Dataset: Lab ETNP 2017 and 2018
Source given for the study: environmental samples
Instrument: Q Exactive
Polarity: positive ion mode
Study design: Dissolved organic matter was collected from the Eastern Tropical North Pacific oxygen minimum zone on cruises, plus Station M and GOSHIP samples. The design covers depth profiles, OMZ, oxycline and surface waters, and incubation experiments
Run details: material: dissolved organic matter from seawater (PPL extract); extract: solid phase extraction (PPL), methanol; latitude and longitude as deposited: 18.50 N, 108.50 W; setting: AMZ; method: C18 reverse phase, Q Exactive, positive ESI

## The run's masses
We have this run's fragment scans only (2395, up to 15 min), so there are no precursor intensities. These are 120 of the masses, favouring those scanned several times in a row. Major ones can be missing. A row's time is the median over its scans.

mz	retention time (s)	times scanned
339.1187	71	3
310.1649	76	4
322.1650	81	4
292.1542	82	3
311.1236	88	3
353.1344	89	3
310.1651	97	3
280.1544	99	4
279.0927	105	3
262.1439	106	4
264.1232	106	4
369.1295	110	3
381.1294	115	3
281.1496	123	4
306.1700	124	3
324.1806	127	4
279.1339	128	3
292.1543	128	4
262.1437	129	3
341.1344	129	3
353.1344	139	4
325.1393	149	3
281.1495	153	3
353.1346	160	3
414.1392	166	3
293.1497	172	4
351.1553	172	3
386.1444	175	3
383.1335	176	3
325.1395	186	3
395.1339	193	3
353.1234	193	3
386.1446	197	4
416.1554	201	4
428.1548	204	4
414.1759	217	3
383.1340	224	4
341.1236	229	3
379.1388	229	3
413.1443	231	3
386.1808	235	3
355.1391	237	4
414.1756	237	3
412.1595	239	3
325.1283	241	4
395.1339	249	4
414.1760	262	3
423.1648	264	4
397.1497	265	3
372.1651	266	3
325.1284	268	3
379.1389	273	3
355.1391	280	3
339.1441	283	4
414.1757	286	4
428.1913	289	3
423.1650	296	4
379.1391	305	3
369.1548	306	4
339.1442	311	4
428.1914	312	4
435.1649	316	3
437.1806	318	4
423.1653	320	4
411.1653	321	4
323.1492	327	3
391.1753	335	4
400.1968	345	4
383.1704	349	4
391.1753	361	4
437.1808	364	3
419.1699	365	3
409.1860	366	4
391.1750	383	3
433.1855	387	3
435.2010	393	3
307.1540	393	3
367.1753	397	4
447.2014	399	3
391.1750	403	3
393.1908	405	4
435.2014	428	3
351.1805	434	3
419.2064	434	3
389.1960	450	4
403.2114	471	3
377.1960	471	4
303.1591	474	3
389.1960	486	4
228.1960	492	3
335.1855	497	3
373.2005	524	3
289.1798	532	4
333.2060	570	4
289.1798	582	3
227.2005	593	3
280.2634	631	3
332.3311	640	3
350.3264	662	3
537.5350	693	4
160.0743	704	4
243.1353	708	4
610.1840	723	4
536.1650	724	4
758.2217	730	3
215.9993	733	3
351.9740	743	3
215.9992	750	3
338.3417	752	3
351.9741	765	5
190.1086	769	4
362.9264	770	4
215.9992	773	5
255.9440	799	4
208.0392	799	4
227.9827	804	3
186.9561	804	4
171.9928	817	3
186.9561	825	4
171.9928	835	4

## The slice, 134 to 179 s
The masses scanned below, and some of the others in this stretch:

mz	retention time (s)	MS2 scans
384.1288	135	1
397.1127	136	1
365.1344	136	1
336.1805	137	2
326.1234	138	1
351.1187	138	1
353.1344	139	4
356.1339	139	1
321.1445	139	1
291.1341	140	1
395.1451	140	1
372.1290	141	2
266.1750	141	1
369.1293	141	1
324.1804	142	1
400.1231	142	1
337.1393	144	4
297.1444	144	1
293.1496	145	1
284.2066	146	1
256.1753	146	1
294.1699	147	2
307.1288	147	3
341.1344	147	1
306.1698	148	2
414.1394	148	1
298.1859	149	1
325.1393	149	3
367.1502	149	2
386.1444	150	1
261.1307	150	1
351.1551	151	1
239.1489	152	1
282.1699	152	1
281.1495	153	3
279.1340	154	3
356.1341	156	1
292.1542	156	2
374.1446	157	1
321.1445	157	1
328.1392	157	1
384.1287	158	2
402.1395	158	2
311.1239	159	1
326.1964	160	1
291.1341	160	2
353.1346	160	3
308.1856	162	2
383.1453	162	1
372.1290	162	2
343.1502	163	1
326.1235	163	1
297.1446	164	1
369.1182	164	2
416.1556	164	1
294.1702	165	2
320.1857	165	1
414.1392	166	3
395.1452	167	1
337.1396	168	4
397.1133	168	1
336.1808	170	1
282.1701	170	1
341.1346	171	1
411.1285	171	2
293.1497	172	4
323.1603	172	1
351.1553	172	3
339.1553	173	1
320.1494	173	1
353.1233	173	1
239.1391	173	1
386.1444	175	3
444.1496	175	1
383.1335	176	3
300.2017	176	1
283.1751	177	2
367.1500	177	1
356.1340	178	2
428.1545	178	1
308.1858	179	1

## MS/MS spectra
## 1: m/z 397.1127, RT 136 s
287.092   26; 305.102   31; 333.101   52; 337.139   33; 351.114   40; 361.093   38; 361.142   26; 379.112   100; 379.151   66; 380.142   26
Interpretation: Ion C18H21O10+, likely [M+H]+ of C18H20O10; structure open.

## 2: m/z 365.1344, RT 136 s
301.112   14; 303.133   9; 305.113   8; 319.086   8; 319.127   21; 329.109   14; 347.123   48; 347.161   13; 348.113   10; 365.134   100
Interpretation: Composition C17H21N2O7+; not identified further. This scan alone may not settle the call. (p = 0.94).
Peak assignments: 365.134 = precursor; 347.123 = C17H19N2O6+ (loss of H2O); 305.113 = C15H17N2O5+ (loss of C2H4O2); 303.133 = C16H19N2O4+ (loss of CH2O3)

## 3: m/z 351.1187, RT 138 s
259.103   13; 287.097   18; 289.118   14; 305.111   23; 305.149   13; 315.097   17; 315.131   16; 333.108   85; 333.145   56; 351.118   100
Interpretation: Ion formula probably C16H19N2O7+. Another ion of the same compound would help confirm this.

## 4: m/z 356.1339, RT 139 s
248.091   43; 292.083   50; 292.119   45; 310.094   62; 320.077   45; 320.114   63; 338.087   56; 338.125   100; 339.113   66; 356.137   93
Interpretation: Ion formula probably C16H22NO8+.

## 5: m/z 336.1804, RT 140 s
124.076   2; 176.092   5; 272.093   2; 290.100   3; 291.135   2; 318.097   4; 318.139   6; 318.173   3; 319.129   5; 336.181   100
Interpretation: Ion formula probably C18H26NO5+. This scan alone may not settle the call.

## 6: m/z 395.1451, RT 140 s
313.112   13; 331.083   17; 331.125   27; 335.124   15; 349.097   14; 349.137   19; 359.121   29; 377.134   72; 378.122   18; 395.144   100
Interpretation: Ion formula probably C18H23N2O8+. This scan alone may not settle the call.

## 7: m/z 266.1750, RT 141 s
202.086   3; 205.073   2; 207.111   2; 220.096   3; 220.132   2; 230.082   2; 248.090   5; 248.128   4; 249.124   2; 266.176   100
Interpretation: Composition C15H24NO3+; not identified further.

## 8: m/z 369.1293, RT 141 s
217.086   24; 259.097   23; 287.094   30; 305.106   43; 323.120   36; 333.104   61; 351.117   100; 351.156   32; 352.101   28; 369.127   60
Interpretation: Unknown.

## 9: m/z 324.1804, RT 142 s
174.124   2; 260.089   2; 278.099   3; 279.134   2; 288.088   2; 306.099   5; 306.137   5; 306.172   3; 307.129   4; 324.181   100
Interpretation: Ion formula probably C17H26NO5+. This scan alone may not settle the call.

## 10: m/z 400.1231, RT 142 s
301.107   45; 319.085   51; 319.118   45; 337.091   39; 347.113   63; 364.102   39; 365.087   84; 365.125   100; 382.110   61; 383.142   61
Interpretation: Ion formula probably C17H22NO10+.

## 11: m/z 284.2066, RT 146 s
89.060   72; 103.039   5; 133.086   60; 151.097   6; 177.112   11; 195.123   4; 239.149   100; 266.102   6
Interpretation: Tentatively 3,6,9,12,15-Pentaoxaheptadecan-1-ol, CCOCCOCCOCCOCCOCCO (C12H26O6, [M+NH4]+). (p = 0.54). Likely class: Organooxygen compounds.
Structure candidates for C12H26O6 [M+NH4]+, most likely first: 0.54 3,6,9,12,15-Pentaoxaheptadecan-1-ol, CCOCCOCCOCCOCCOCCO; 0.46 something else
Peak assignments: 239.149 = C10H23O6+ (loss of C2H7N); 151.097 = C6H15O4+; 133.086 = C6H13O3+; 103.039 = C4H7O3+; 89.060 = C4H9O2+

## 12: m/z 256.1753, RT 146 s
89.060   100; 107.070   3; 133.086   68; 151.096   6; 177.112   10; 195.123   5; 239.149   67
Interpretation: C10H22O6, seen as [M+NH4]+; assigned to pentaethylene glycol, OCCOCCOCCOCCOCCO. (p = 0.91). Likely class: Organooxygen compounds.
Structure candidates for C10H22O6 [M+NH4]+, most likely first: 0.91 pentaethylene glycol, OCCOCCOCCOCCOCCO; 0.09 something else
Peak assignments: 239.149 = C10H23O6+ (loss of NH3); 195.123 = C8H19O5+ (*OCCOCCOCCOCCO); 177.112 = C8H17O4+ (*CCOCCOCCOCCO); 151.096 = C6H15O4+ (*OCCOCCOCCO); 133.086 = C6H13O3+ (*CCOCCOCCO); 89.060 = C4H9O2+ (*CCOCCO)

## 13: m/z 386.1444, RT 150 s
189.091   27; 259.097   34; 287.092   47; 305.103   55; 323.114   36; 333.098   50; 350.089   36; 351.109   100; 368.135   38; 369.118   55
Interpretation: Ion C17H24NO9+, likely [M+NH4]+ of C17H20O9; structure open. (p = 0.94).
Peak assignments: 369.118 = C17H21O9+ (loss of NH3); 333.098 = C17H17O7+ (loss of 2 H2O + NH3); 305.103 = C16H17O6+; 287.092 = C16H15O5+; 259.097 = C15H15O4+; 189.091 = C12H13O2+

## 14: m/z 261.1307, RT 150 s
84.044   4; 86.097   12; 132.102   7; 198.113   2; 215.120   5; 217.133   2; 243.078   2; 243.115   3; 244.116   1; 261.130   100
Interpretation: Comes out with scan 12, and together they fit one molecule, C10H22O6, as [M+NH4]+ there and [M+Na]+ here. From this scan alone: By mass alone: 132.102 C6H14NO2+, 86.097 C5H12N+, 84.044 C4H6NO+.

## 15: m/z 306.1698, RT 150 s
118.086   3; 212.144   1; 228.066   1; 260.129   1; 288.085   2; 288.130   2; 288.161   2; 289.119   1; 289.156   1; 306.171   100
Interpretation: Composition C17H24NO4+; not identified further.

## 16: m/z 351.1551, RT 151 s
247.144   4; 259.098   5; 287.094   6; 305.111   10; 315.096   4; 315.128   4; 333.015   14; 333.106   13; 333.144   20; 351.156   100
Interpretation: Composition C17H23N2O6+; not identified further. This scan alone may not settle the call. (p = 0.93).
Peak assignments: 351.156 = precursor; 333.144 = C17H21N2O5+ (loss of H2O); 247.144 = C14H19N2O2+

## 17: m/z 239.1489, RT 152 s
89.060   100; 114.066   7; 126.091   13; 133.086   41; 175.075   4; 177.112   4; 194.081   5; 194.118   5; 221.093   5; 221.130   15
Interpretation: By mass alone: 133.086 C6H13O3+, 126.091 C7H12NO+, 114.066 C4H8N3O+, 89.060 C4H9O2+.

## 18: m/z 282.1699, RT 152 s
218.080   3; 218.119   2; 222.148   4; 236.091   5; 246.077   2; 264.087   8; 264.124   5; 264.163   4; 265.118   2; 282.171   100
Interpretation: Ion C15H24NO4+, likely [M+H]+ of C15H23NO4; structure open.

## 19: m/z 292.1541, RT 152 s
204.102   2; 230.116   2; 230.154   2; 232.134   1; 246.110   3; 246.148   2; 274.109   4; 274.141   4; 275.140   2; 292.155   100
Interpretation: Ion C16H22NO4+, likely [M+H]+ of C16H21NO4; structure open.

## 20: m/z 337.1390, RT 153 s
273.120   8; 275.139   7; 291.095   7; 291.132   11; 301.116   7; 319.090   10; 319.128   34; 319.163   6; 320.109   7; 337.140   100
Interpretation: Ion formula probably C16H21N2O6+. (p = 0.85).
Peak assignments: 337.140 = precursor; 319.128 = C16H19N2O5+ (loss of H2O); 275.139 = C15H19N2O3+ (loss of CH2O3); 273.120 = C12H19NO6+•

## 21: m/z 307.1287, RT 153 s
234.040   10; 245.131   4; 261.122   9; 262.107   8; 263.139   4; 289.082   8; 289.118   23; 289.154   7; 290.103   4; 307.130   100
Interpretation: Ion formula probably C15H19N2O5+. (p = 0.81).
Peak assignments: 307.130 = precursor; 290.103 = C15H16NO5+ (loss of NH3); 289.118 = C15H17N2O4+ (loss of H2O); 263.139 = C14H19N2O3+ (loss of CO2); 262.107 = C14H16NO4+ (loss of CH3NO); 261.122 = C14H17N2O3+ (loss of CH2O2); 234.040 = C11H8NO5+ (loss of C4H11N)

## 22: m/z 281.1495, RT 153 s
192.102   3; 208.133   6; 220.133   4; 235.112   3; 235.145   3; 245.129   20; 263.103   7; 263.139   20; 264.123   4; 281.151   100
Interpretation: Ion formula probably C14H21N2O4+. (p = 0.89).
Peak assignments: 281.151 = precursor; 264.123 = C14H18NO4+ (loss of NH3); 263.139 = C14H19N2O3+ (loss of H2O); 245.129 = C14H17N2O2+ (loss of 2 H2O); 235.145 = C13H19N2O2+ (loss of CH2O2); 220.133 = C13H18NO2+ (loss of CH3NO2); 208.133 = C12H18NO2+ (loss of C2H3NO2); 192.102 = C11H14NO2+ (loss of C3H7NO2)

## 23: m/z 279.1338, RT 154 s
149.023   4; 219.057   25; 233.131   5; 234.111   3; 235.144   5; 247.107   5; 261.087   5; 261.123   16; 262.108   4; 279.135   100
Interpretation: Composition C14H19N2O4+; not identified further. This scan alone may not settle the call.

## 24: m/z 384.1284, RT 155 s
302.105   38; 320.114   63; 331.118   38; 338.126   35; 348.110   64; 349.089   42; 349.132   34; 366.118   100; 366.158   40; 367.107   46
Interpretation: Ion formula probably C17H22NO9+.

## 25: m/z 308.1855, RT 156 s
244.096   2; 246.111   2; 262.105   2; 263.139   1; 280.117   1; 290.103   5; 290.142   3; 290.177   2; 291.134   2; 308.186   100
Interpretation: Ion formula probably C17H26NO4+. This scan alone may not settle the call.

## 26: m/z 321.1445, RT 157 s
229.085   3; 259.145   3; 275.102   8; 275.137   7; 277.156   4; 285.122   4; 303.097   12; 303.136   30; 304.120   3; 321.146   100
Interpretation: Composition C16H21N2O5+; not identified further. This scan alone may not settle the call.

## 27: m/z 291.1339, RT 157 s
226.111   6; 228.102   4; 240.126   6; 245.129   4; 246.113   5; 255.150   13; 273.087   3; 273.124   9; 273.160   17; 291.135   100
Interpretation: Ion formula probably C15H19N2O4+.

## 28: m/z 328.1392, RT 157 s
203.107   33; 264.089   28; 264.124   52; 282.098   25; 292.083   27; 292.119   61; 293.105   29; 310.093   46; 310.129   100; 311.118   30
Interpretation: Losses from the precursor: H2O to 310.129, 2 H2O to 292.119, C2H6O to 282.098, CH2O2 + H2O to 264.124.

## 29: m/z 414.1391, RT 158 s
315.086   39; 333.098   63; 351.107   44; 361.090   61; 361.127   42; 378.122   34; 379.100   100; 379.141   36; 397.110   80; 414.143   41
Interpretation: Composition C18H24NO10+; not identified further.

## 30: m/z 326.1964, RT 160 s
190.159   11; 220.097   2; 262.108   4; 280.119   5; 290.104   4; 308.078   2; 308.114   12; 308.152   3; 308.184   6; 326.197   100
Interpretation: Reads as calcium adduct ion (CaC11H32N3O5+). (p = 0.65)

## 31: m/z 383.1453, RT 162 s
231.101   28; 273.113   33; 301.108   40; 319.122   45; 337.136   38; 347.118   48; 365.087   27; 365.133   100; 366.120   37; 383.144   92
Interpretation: Ion formula probably C17H23N2O8+.

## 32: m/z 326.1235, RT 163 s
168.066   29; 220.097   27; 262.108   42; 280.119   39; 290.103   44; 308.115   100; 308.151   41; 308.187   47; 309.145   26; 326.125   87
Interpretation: Composition C15H20NO7+; not identified further.

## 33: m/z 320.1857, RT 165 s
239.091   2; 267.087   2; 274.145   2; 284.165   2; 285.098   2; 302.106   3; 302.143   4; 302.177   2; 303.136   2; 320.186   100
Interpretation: Composition C18H26NO4+; not identified further. This scan alone may not settle the call.

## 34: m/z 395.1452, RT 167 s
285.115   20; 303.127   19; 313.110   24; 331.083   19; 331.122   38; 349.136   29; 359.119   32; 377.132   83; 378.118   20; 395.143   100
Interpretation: Ion formula probably C18H23N2O8+. This scan alone may not settle the call.

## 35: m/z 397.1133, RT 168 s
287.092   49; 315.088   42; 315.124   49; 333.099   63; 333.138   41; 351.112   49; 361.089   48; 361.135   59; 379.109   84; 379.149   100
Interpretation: Ion formula probably C18H21O10+.

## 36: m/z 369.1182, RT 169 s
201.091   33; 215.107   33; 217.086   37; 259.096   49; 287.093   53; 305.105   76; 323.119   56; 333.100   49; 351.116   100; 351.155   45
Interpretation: Ion formula probably C17H21O9+.

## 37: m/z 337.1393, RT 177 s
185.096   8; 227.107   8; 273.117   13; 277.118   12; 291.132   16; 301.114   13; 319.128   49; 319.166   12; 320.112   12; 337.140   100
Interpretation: Ion formula probably C16H21N2O6+. (p = 0.90).
Peak assignments: 337.140 = precursor; 319.128 = C16H19N2O5+ (loss of H2O); 277.118 = C14H17N2O4+ (loss of C2H4O2); 227.107 = C15H15O2+; 185.096 = C13H13O+

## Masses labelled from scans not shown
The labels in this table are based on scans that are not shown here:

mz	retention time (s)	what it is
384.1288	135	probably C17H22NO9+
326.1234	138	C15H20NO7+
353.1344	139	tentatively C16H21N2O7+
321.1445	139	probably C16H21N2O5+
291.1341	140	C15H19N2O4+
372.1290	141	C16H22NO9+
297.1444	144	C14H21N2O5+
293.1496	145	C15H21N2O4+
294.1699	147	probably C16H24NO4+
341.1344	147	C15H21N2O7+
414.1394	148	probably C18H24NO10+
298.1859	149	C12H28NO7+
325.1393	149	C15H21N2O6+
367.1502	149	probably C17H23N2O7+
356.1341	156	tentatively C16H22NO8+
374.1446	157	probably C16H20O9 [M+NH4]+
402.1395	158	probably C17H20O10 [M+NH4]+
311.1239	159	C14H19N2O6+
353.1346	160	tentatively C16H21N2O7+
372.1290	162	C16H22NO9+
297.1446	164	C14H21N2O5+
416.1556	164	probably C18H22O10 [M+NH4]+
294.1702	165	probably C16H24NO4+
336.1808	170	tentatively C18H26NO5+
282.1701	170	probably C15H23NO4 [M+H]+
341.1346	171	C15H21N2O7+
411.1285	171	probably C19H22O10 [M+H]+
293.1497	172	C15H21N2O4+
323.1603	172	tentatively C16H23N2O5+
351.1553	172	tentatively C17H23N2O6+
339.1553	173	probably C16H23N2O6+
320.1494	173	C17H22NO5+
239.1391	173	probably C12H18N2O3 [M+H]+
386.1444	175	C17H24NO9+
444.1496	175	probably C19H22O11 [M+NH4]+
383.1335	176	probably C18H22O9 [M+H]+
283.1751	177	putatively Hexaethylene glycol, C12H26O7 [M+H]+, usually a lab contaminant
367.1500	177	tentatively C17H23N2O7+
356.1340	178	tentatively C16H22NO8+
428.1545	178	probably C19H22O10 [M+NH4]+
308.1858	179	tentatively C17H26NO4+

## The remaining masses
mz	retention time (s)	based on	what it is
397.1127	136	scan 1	probably C18H20O10 [M+H]+
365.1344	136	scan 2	probably C17H21N2O7+
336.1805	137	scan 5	tentatively C18H26NO5+
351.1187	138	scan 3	tentatively C16H19N2O7+
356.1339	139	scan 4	tentatively C16H22NO8+
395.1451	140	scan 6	tentatively C18H23N2O8+
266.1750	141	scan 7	probably C15H24NO3+
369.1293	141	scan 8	unknown
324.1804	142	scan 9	tentatively C17H26NO5+
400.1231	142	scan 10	tentatively C17H22NO10+
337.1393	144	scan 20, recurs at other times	tentatively C16H21N2O6+ (perhaps background, or a peak's tail)
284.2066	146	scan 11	tentatively 3,6,9,12,15-Pentaoxaheptadecan-1-ol, C12H26O6 [M+NH4]+, usually a lab contaminant
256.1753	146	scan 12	pentaethylene glycol, C10H22O6 [M+NH4]+, usually a lab contaminant
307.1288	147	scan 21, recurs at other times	tentatively C15H19N2O5+ (perhaps background, or a peak's tail)
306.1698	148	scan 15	probably C17H24NO4+
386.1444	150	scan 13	probably C17H20O9 [M+NH4]+
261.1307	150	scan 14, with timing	probably [M+Na]+ of the molecule that gives 256.1753 (pentaethylene glycol), usually a lab contaminant
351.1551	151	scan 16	probably C17H23N2O6+
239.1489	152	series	likely an ethoxylated polymer, in a series 44.026 Da apart in neutral mass
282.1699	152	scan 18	probably C15H23NO4 [M+H]+
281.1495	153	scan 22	tentatively C14H21N2O4+
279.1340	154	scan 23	probably C14H19N2O4+
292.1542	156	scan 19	probably C16H21NO4 [M+H]+
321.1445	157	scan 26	probably C16H21N2O5+
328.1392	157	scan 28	unknown
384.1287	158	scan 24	tentatively C17H22NO9+
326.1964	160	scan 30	probably a calcium adduct ion
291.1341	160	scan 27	tentatively C15H19N2O4+
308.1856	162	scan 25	tentatively C17H26NO4+
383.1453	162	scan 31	tentatively C17H23N2O8+
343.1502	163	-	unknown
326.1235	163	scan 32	probably C15H20NO7+
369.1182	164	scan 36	tentatively C17H21O9+
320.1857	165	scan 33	probably C18H26NO4+
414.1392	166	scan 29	probably C18H24NO10+
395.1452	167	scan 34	tentatively C18H23N2O8+
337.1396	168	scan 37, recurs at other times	tentatively C16H21N2O6+ (perhaps background, or a peak's tail)
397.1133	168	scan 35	tentatively C18H21O10+
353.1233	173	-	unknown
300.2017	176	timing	probably [M+NH4]+ of the molecule that gives 283.1751 (putatively Hexaethylene glycol), usually a lab contaminant

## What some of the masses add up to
- At 146 s, 2 masses probably come from one molecule, pentaethylene glycol (C10H22O6), usually a lab contaminant: 256.1753 [M+NH4]+ and 261.1307 [M+Na]+.
- At 177 s, 2 masses probably come from one molecule, putatively Hexaethylene glycol (C12H26O7), usually a lab contaminant: 283.1751 [M+H]+ and 300.2017 [M+NH4]+.